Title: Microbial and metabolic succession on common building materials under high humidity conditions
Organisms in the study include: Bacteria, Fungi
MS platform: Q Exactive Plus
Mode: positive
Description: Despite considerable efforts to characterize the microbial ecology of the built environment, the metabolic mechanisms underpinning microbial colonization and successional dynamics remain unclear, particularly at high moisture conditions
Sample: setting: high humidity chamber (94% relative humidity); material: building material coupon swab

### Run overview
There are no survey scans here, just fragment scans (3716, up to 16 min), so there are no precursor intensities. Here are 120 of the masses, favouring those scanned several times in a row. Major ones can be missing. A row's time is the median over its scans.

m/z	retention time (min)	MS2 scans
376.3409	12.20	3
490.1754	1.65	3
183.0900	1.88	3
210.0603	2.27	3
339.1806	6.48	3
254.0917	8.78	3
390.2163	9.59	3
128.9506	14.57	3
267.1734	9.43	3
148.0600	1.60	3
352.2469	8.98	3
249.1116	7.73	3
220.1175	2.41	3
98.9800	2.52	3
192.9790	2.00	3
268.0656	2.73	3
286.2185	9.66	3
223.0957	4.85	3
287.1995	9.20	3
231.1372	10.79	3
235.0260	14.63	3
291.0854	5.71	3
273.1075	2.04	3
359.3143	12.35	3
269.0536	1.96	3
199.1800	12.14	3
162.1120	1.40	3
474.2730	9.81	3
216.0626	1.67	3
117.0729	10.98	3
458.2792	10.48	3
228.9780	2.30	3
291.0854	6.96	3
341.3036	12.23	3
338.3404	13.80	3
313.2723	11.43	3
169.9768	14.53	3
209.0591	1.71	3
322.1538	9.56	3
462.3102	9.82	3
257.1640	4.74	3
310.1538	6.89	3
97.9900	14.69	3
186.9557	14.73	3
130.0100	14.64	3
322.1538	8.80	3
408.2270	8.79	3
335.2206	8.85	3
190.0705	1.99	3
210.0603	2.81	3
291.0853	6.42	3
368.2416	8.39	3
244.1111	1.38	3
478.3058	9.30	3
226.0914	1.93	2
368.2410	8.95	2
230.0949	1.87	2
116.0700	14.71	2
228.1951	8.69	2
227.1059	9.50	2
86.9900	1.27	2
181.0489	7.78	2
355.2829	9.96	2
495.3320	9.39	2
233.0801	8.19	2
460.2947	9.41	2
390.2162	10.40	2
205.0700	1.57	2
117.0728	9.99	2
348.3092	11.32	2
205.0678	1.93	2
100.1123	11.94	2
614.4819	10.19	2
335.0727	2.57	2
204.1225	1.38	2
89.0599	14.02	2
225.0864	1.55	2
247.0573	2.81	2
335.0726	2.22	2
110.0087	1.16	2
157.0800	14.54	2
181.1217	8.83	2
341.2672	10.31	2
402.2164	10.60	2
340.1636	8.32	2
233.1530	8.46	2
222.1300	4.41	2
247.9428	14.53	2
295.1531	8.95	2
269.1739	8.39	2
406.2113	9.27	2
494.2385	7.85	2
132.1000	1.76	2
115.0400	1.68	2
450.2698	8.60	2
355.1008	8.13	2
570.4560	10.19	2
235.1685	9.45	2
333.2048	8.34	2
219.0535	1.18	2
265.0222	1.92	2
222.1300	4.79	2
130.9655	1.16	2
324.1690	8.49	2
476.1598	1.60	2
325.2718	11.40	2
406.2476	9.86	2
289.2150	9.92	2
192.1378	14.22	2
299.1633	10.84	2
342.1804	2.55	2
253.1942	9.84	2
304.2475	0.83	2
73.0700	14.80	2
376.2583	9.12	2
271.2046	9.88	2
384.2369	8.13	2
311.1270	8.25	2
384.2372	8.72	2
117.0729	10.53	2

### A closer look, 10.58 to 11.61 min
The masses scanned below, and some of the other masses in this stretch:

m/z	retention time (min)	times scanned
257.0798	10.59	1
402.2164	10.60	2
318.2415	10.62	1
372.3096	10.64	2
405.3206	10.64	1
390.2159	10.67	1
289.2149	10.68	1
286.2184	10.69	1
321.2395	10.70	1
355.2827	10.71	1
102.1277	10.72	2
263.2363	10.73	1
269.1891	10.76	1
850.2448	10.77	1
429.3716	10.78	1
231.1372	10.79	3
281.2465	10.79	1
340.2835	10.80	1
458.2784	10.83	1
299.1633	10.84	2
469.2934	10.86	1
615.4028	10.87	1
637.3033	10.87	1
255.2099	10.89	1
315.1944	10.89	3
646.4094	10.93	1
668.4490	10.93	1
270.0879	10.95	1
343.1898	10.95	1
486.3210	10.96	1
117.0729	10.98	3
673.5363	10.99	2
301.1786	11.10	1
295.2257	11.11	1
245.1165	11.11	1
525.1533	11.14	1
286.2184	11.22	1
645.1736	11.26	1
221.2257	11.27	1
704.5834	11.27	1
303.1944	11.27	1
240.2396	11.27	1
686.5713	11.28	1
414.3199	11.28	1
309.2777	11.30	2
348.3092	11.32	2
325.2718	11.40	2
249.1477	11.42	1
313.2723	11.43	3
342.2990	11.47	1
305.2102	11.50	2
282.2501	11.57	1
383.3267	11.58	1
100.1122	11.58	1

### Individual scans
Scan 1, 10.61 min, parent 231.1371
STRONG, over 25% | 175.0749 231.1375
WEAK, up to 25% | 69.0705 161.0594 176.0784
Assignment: Ion formula C15H19O2+; adduct and structure open. Confidence 1.00.
Peaks: 231.1375 C15H19O2+ precursor; 175.0749 C11H11O2+ (loss of C4H8); 161.0594 C10H9O2+ (loss of C5H10); 69.0705 C5H9+ (loss of C10H10O2)

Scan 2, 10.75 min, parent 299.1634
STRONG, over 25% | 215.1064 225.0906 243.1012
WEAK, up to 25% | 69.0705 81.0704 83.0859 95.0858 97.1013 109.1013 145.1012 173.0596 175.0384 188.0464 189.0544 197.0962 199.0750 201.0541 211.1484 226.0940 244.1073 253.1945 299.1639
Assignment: Ion formula C19H23O3+; adduct and structure open. Confidence 1.00.
Peaks: 299.1639 C19H23O3+ precursor; 243.1012 C15H15O3+ (loss of C4H8); 225.0906 C15H13O2+ (loss of C4H10O); 215.1064 C14H15O2+ (loss of C5H8O); 211.1484 C16H19+ (loss of C3H4O3); 201.0541 C12H9O3+ (loss of C7H14); 199.0750 C13H11O2+ (loss of C6H12O); 197.0962 C14H13O+ (loss of C5H10O2); 189.0544 C11H9O3+ (loss of C8H14); 175.0384 C10H7O3+ (loss of C9H16); 173.0596 C11H9O2+ (loss of C8H14O); 145.1012 C11H13+ (loss of C8H10O3); 109.1013 C8H13+ (loss of C11H10O3); 97.1013 C7H13+; 95.0858 C7H11+; 83.0859 C6H11+; 81.0704 C6H9+; 69.0705 C5H9+
Structure candidates for C19H22O3 [M+H]+, most likely first: Auroglaucin, CC=CC=CC=Cc1c(O)cc(CC=C(C)C)c(O)c1C=O (33%); CCCC=C1OC1=Cc1ccc(CC=C(C)C)c(O)c1C=O (4%); something else (63%)

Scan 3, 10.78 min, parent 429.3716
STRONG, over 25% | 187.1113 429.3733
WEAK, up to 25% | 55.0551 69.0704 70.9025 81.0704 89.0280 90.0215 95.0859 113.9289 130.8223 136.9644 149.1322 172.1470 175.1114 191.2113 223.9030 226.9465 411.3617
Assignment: Ion formula C29H49O2+; adduct and structure open. Confidence 0.97.
Peaks: 429.3733 C29H49O2+ precursor; 411.3617 C29H47O+ (loss of H2O); 187.1113 C13H15O+; 175.1114 C12H15O+; 149.1322 C11H17+; 95.0859 C7H11+; 81.0704 C6H9+; 69.0704 C5H9+; 55.0551 C4H7+

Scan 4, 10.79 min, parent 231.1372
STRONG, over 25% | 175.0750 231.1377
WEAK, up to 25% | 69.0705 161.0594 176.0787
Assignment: Ion formula C15H19O2+; adduct and structure open. Confidence 1.00.
Peaks: 231.1377 C15H19O2+ precursor; 175.0750 C11H11O2+ (loss of C4H8); 161.0594 C10H9O2+ (loss of C5H10); 69.0705 C5H9+ (loss of C10H10O2)

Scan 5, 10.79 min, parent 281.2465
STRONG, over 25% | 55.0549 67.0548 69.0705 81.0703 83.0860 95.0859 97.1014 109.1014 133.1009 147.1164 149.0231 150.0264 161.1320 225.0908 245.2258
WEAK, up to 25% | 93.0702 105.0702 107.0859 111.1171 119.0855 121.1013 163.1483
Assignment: Ion formula C18H33O2+; adduct and structure open. Confidence 1.00. Likely class: Fatty Acyls.
Peaks: 245.2258 C18H29+ (loss of 2 H2O); 163.1483 C12H19+ (loss of C6H14O2); 147.1164 C11H15+; 133.1009 C10H13+; 121.1013 C9H13+ (loss of C9H20O2); 119.0855 C9H11+; 111.1171 C8H15+ (loss of C10H18O2); 109.1014 C8H13+ (loss of C10H20O2); 107.0859 C8H11+ (loss of C10H22O2); 105.0702 C8H9+; 97.1014 C7H13+ (loss of C11H20O2); 95.0859 C7H11+ (loss of C11H22O2); 93.0702 C7H9+ (loss of C11H24O2); 83.0860 C6H11+ (loss of C12H22O2); 81.0703 C6H9+; 69.0705 C5H9+; 67.0548 C5H7+; 55.0549 C4H7+

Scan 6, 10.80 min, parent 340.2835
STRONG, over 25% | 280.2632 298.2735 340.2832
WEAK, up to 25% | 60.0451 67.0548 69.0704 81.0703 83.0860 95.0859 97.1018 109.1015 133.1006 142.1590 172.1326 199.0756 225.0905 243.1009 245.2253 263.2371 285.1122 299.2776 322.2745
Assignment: Ion formula C20H38NO3+; adduct and structure open. Confidence 1.00.
Peaks: 340.2832 C20H38NO3+ precursor; 322.2745 C20H36NO2+ (loss of H2O); 298.2735 C18H36NO2+ (loss of C2H2O); 280.2632 C18H34NO+ (loss of C2H4O2); 263.2371 C18H31O+ (loss of C2H7NO2); 142.1590 C9H20N+ (loss of C11H18O3); 133.1006 C10H13+; 109.1015 C8H13+; 97.1018 C7H13+; 95.0859 C7H11+; 83.0860 C6H11+; 81.0703 C6H9+; 69.0704 C5H9+; 67.0548 C5H7+; 60.0451 C2H6NO+

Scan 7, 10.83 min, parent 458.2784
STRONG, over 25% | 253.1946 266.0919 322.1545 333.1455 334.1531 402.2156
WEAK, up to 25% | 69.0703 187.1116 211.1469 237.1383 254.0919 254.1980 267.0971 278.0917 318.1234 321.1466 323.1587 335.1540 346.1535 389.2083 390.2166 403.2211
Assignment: C29H36N3O2+; most likely C29H35N3O2 as [M+H]+. No structure assigned. Confidence 0.96. Likely class: Indoles and derivatives.
Peaks: 402.2156 C25H28N3O2+ (loss of C4H8); 390.2166 C24H28N3O2+ (loss of C5H8); 389.2083 C24H27N3O2+•; 346.1535 C21H20N3O2+ (loss of C8H16); 334.1531 C20H20N3O2+ (loss of C9H16); 333.1455 C20H19N3O2+•; 322.1545 C19H20N3O2+ (loss of C10H16); 321.1466 C19H19N3O2+•; 318.1234 C19H16N3O2+ (loss of C10H20); 278.0917 C16H12N3O2+ (loss of C13H24); 266.0919 C15H12N3O2+ (loss of C14H24); 254.0919 C14H12N3O2+; 253.1946 C19H25+; 237.1383 C16H17N2+; 211.1469 C16H19+; 187.1116 C13H15O+; 69.0703 C5H9+
Structure candidates for C29H35N3O2 [M+H]+, most likely first: C=CC(C)(C)c1[nH]c2c(CC=C(C)C)cc(CC=C(C)C)cc2c1C=c1nc(O)c(=C)[nH]c1=O (9%); C=CC(C)(C)c1[nH]c2ccc(CC=C(C)C)c(CC=C(C)C)c2c1C=c1nc(O)c(=C)[nH]c1=O (3%); something else (88%)

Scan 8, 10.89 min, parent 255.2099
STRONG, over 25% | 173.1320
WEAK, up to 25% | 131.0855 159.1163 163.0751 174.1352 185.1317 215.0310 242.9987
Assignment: Ion formula C19H27+; adduct and structure open. Confidence 1.00.
Peaks: 185.1317 C14H17+ (loss of C5H10); 173.1320 C13H17+ (loss of C6H10); 131.0855 C10H11+ (loss of C9H16)

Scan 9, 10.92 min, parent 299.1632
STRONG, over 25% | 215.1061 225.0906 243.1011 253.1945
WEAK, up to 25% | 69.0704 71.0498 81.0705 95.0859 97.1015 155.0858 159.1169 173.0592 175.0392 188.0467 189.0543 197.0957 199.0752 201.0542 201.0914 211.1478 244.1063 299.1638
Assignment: Ion formula C19H23O3+; adduct and structure open. Confidence 1.00.
Peaks: 299.1638 C19H23O3+ precursor; 243.1011 C15H15O3+ (loss of C4H8); 225.0906 C15H13O2+ (loss of C4H10O); 215.1061 C14H15O2+ (loss of C5H8O); 211.1478 C16H19+ (loss of C3H4O3); 201.0914 C13H13O2+ (loss of C6H10O); 201.0542 C12H9O3+ (loss of C7H14); 199.0752 C13H11O2+ (loss of C6H12O); 197.0957 C14H13O+ (loss of C5H10O2); 189.0543 C11H9O3+ (loss of C8H14); 175.0392 C10H7O3+ (loss of C9H16); 173.0592 C11H9O2+ (loss of C8H14O); 159.1169 C12H15+ (loss of C7H8O3); 155.0858 C12H11+ (loss of C7H12O3); 97.1015 C7H13+; 95.0859 C7H11+; 81.0705 C6H9+; 71.0498 C4H7O+; 69.0704 C5H9+
Structure candidates for C19H22O3 [M+H]+, most likely first: Auroglaucin, CC=CC=CC=Cc1c(O)cc(CC=C(C)C)c(O)c1C=O (33%); CCCC=C1OC1=Cc1ccc(CC=C(C)C)c(O)c1C=O (4%); something else (63%)

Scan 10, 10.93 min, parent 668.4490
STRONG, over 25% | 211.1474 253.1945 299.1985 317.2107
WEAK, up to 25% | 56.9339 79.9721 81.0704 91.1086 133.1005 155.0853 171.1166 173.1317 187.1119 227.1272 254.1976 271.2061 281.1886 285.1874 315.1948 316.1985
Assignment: Fragments with one fitting formula: 173.1317 C13H17+, 171.1166 C13H15+, 155.0853 C12H11+, 133.1005 C10H13+, 81.0704 C6H9+.

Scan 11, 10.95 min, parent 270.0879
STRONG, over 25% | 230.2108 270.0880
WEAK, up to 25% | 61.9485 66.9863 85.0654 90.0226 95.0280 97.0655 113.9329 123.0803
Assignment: Fragments with one fitting formula: 97.0655 C6H9O+, 85.0654 C5H9O+.

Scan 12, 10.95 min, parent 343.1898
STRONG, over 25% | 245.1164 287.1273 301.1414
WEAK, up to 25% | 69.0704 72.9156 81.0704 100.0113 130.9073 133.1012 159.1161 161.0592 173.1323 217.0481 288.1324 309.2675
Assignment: Ion formula C21H27O4+; adduct and structure open. Confidence 0.92.
Peaks: 287.1273 C17H19O4+ (loss of C4H8); 245.1164 C15H17O3+ (loss of C6H10O); 173.1323 C13H17+ (loss of C8H10O4); 161.0592 C10H9O2+ (loss of C11H18O2); 159.1161 C12H15+ (loss of C9H12O4); 133.1012 C10H13+; 81.0704 C6H9+; 69.0704 C5H9+

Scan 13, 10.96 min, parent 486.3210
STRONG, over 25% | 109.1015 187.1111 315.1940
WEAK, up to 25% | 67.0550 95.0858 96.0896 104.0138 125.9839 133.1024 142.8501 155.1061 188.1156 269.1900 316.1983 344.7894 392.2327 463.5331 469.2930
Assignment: C29H44NO5+; most likely C29H40O5 as [M+NH4]+. No structure assigned. Confidence 0.77.
Peaks: 469.2930 C29H41O5+ (loss of NH3); 315.1940 C20H27O3+ (loss of C9H17NO2); 269.1900 C19H25O+; 187.1111 C13H15O+; 155.1061 C9H15O2+; 109.1015 C8H13+; 95.0858 C7H11+; 67.0550 C5H7+

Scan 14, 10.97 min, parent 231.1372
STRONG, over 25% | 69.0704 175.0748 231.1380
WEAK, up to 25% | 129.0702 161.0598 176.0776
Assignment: Ion formula C15H19O2+; adduct and structure open. Confidence 1.00.
Peaks: 231.1380 C15H19O2+ precursor; 175.0748 C11H11O2+ (loss of C4H8); 161.0598 C10H9O2+ (loss of C5H10); 69.0704 C5H9+ (loss of C10H10O2)

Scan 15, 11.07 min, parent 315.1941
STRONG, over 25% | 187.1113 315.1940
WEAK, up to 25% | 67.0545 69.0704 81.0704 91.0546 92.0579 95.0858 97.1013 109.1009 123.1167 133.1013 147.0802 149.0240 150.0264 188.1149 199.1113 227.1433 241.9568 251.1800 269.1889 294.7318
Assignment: Tentative: 1,4a-dimethyl-9-oxo-7-propan-2-yl-3,4,10,10a-tetrahydro-2H-phenanthrene-1-carboxylic acid (C20H26O3, [M+H]+), CC(C)c1ccc2c(c1)C(=O)CC1C(C)(C(=O)O)CCCC21C, or a close isomer. Belongs to Prenol lipids.
Peaks: 315.1940 C20H27O3+ precursor; 269.1889 C19H25O+ (loss of CH2O2); 251.1800 C19H23+ (loss of CH2O2 + H2O); 227.1433 C16H19O+ (loss of C4H8O2); 199.1113 C14H15O+ (loss of C6H12O2); 187.1113 C13H15O+ (loss of C7H12O2); 147.0802 C10H11O+ (loss of C10H16O2)

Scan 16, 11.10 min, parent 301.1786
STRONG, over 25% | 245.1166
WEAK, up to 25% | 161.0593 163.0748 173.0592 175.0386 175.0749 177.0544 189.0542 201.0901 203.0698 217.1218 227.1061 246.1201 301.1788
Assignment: [M+H]+ of C19H24O3; a weak lead is CCCC=CC=Cc1c(O)cc(C=CC(C)C)c(O)c1C=O or something close to it. Confidence 0.62.
Peaks: 301.1788 C19H25O3+ precursor; 245.1166 C15H17O3+ (loss of C4H8); 227.1061 C15H15O2+ (loss of C4H10O); 217.1218 C14H17O2+ (loss of C5H8O); 203.0698 C12H11O3+ (loss of C7H14); 189.0542 C11H9O3+ (loss of C8H16); 177.0544 C10H9O3+ (loss of C9H16); 175.0749 C11H11O2+ (loss of C8H14O); 175.0386 C10H7O3+ (loss of C9H18); 173.0592 C11H9O2+ (loss of C8H16O); 161.0593 C10H9O2+ (loss of C9H16O)
Structure candidates for C19H24O3 [M+H]+, most likely first: CCCC=CC=Cc1c(O)cc(C=CC(C)C)c(O)c1C=O (33%); something else (67%)

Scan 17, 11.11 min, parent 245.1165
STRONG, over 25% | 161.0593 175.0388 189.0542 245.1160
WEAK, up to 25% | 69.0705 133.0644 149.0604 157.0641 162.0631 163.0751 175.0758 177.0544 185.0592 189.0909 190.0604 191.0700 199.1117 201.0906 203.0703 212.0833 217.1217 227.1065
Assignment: Ion formula C15H17O3+; adduct and structure open. Possibly formed in the source. Confidence 1.00.
Peaks: 245.1160 C15H17O3+ precursor; 227.1065 C15H15O2+ (loss of H2O); 217.1217 C14H17O2+ (loss of CO); 203.0703 C12H11O3+ (loss of C3H6); 201.0906 C13H13O2+ (loss of C2H4O); 199.1117 C14H15O+ (loss of CH2O2); 191.0700 C11H11O3+ (loss of C4H6); 189.0909 C12H13O2+ (loss of C3H4O); 189.0542 C11H9O3+ (loss of C4H8); 185.0592 C12H9O2+ (loss of C3H8O); 177.0544 C10H9O3+ (loss of C5H8); 175.0758 C11H11O2+ (loss of C4H6O); 175.0388 C10H7O3+ (loss of C5H10); 163.0751 C10H11O2+ (loss of C5H6O); 161.0593 C10H9O2+ (loss of C5H8O); 157.0641 C11H9O+ (loss of C4H8O2); 149.0604 C9H9O2+ (loss of C6H8O); 133.0644 C9H9O+ (loss of C6H8O2); 69.0705 C5H9+ (loss of C10H8O3)

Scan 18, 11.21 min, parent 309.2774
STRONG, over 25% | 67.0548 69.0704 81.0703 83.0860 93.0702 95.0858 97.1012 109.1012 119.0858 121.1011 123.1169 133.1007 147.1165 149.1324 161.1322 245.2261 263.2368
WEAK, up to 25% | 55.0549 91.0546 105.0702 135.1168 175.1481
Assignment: C20H37O2+; most likely C20H36O2 as [M+H]+. No structure assigned. Confidence 0.70. Likely class: Fatty Acyls.
Peaks: 263.2368 C18H31O+ (loss of C2H6O); 245.2261 C18H29+; 161.1322 C12H17+; 149.1324 C11H17+ (loss of C9H20O2); 147.1165 C11H15+; 135.1168 C10H15+ (loss of C10H22O2); 133.1007 C10H13+; 123.1169 C9H15+ (loss of C11H22O2); 121.1011 C9H13+ (loss of C11H24O2); 119.0858 C9H11+; 109.1012 C8H13+; 105.0702 C8H9+; 97.1012 C7H13+; 95.0858 C7H11+; 93.0702 C7H9+; 91.0546 C7H7+; 83.0860 C6H11+; 81.0703 C6H9+; 69.0704 C5H9+; 67.0548 C5H7+; 55.0549 C4H7+

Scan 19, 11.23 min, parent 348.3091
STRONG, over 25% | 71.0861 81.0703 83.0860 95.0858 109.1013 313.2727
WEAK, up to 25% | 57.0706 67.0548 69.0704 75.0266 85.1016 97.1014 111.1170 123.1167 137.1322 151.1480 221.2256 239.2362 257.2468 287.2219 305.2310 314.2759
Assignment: [M+NH4]+ of C19H38O4. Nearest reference: MG 16:0; the fit is partial. Belongs to monoacylglycerol.
Peaks: 313.2727 C19H37O3+ (loss of H2O + NH3); 257.2468 C16H33O2+ (loss of C3H9NO2); 239.2362 C16H31O+; 221.2256 C16H29+; 151.1480 C11H19+; 137.1322 C10H17+; 123.1167 C9H15+; 111.1170 C8H15+; 109.1013 C8H13+; 97.1014 C7H13+; 95.0858 C7H11+; 85.1016 C6H13+; 83.0860 C6H11+; 81.0703 C6H9+; 71.0861 C5H11+

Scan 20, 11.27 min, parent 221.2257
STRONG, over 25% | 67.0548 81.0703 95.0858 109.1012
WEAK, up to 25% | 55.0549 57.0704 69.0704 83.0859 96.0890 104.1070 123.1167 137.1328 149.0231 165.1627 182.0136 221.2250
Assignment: Ion formula C16H29+; adduct and structure open. Confidence 1.00.
Peaks: 221.2250 C16H29+ precursor; 137.1328 C10H17+ (loss of C6H12); 123.1167 C9H15+ (loss of C7H14); 109.1012 C8H13+ (loss of C8H16); 95.0858 C7H11+ (loss of C9H18); 83.0859 C6H11+ (loss of C10H18); 81.0703 C6H9+ (loss of C10H20); 69.0704 C5H9+ (loss of C11H20); 67.0548 C5H7+ (loss of C11H22); 55.0549 C4H7+ (loss of C12H22)

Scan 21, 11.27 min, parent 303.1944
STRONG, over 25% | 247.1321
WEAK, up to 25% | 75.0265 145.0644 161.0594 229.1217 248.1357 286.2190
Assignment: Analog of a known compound (CCCC=CC=Cc1c(O)cc(C=CC(C)C)c(O)c1C=O); mass difference +2.0157, +H2. Ion C19H27O3+, neutral C19H26O3. The scaffold is a hypothesis.
Peaks: 247.1321 C15H19O3+ (loss of C4H8); 229.1217 C15H17O2+ (loss of C4H10O); 161.0594 C10H9O2+ (loss of C9H18O)

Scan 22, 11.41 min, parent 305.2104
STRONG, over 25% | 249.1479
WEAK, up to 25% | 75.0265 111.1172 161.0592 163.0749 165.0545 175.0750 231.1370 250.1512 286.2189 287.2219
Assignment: C19H28O3, [M+H]+: Flavoglaucin or an isomer (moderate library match). CCCCCCCc1c(O)cc(CC=C(C)C)c(O)c1C=O The isomer CCCC=CCCc1c(O)cc(CCC(C)C)c(O)c1C=O fits about as well. Belongs to Prenol lipids.
Peaks: 249.1479 C15H21O3+ (loss of C4H8); 231.1370 C15H19O2+ (loss of C4H10O); 175.0750 C11H11O2+ (loss of C8H18O); 165.0545 C9H9O3+ (loss of C10H20); 163.0749 C10H11O2+ (loss of C9H18O); 161.0592 C10H9O2+ (loss of C9H20O)

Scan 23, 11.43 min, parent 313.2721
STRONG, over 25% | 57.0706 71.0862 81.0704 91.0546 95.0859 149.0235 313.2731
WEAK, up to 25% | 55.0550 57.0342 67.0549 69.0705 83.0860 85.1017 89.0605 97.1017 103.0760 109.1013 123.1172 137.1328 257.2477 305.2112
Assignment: Ion formula C19H37O3+; adduct and structure open. Confidence 1.00.
Peaks: 313.2731 C19H37O3+ precursor; 257.2477 C16H33O2+ (loss of C3H4O); 123.1172 C9H15+ (loss of C10H22O3); 109.1013 C8H13+; 97.1017 C7H13+; 95.0859 C7H11+; 91.0546 C7H7+; 85.1017 C6H13+; 83.0860 C6H11+; 81.0704 C6H9+; 71.0862 C5H11+; 69.0705 C5H9+; 67.0549 C5H7+; 57.0706 C4H9+; 57.0342 C3H5O+; 55.0550 C4H7+

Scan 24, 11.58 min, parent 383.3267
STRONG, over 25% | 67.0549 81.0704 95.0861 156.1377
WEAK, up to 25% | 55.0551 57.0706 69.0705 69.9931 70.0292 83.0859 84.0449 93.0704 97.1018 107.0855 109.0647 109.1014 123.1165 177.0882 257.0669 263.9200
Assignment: Ranked ion formulas (unconfirmed): C22H43N2O3+, score 0.43. Fragments with one fitting formula: 123.1165 C9H15+, 109.1014 C8H13+, 109.0647 C7H9O+, 107.0855 C8H11+, 97.1018 C7H13+, 95.0861 C7H11+, 93.0704 C7H9+, 84.0449 C4H6NO+, 83.0859 C6H11+, 81.0704 C6H9+, 69.0705 C5H9+, 67.0549 C5H7+, 57.0706 C4H9+, 55.0551 C4H7+.

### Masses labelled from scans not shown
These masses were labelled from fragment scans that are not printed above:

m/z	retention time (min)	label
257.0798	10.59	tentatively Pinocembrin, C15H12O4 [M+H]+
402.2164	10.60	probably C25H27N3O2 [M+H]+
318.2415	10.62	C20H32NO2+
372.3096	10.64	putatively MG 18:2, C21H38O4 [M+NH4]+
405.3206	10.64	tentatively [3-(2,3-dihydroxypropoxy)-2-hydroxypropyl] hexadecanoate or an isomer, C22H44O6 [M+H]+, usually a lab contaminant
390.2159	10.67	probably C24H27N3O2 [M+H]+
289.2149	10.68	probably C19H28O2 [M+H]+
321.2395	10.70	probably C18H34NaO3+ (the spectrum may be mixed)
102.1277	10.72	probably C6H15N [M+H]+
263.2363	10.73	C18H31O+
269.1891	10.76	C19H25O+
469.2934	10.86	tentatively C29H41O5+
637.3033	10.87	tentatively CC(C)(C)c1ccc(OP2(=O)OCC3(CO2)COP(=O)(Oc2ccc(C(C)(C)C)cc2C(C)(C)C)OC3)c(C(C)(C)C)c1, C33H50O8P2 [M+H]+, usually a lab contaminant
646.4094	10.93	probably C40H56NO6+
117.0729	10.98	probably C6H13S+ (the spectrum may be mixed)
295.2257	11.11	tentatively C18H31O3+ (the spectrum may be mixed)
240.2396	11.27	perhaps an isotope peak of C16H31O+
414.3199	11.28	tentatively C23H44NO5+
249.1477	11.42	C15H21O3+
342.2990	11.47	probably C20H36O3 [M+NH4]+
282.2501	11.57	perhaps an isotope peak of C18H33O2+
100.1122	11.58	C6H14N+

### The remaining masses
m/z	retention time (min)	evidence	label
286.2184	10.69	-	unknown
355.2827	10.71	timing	probably [M+H]+ of the molecule that gives 372.3096 (putatively MG 18:2)
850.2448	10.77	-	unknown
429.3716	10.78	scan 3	C29H49O2+
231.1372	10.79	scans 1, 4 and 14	C15H19O2+
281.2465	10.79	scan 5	C18H33O2+
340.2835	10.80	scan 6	C20H38NO3+
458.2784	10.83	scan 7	probably C29H35N3O2 [M+H]+
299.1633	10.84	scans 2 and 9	C19H23O3+
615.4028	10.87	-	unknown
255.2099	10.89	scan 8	C19H27+
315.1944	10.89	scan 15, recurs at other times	tentatively 1,4a-dimethyl-9-oxo-7-propan-2-yl-3,4,10,10a-tetrahydro-2H-phenanthrene-1-carboxylic acid or an isomer, C20H26O3 [M+H]+ (perhaps background, or a peak's tail)
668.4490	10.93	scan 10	unknown
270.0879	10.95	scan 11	unknown
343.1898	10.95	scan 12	C21H27O4+
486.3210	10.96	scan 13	probably C29H40O5 [M+NH4]+
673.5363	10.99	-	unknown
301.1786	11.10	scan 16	tentatively CCCC=CC=Cc1c(O)cc(C=CC(C)C)c(O)c1C=O or an isomer, C19H24O3 [M+H]+
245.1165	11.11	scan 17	C15H17O3+
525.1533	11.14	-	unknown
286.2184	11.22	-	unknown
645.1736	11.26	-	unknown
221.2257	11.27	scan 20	C16H29+
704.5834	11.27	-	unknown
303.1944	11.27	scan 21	C19H27O3+
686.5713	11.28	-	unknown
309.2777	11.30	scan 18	probably C20H36O2 [M+H]+
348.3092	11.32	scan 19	tentatively MG 16:0 or an isomer, C19H38O4 [M+NH4]+
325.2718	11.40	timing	probably [M+H]+ of the molecule that gives 342.2990 (C20H36O3)
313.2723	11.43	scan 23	C19H37O3+
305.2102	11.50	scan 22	tentatively Flavoglaucin or an isomer, C19H28O3 [M+H]+
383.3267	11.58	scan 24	unknown

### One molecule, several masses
- At 10.64 min, 2 masses probably come from one molecule, putatively MG 18:2 (C21H38O4): 372.3096 [M+NH4]+ and 355.2827 [M+H]+.
- At 11.47 min, 2 masses probably come from one molecule, C20H36O3: 342.2990 [M+NH4]+ and 325.2718 [M+H]+.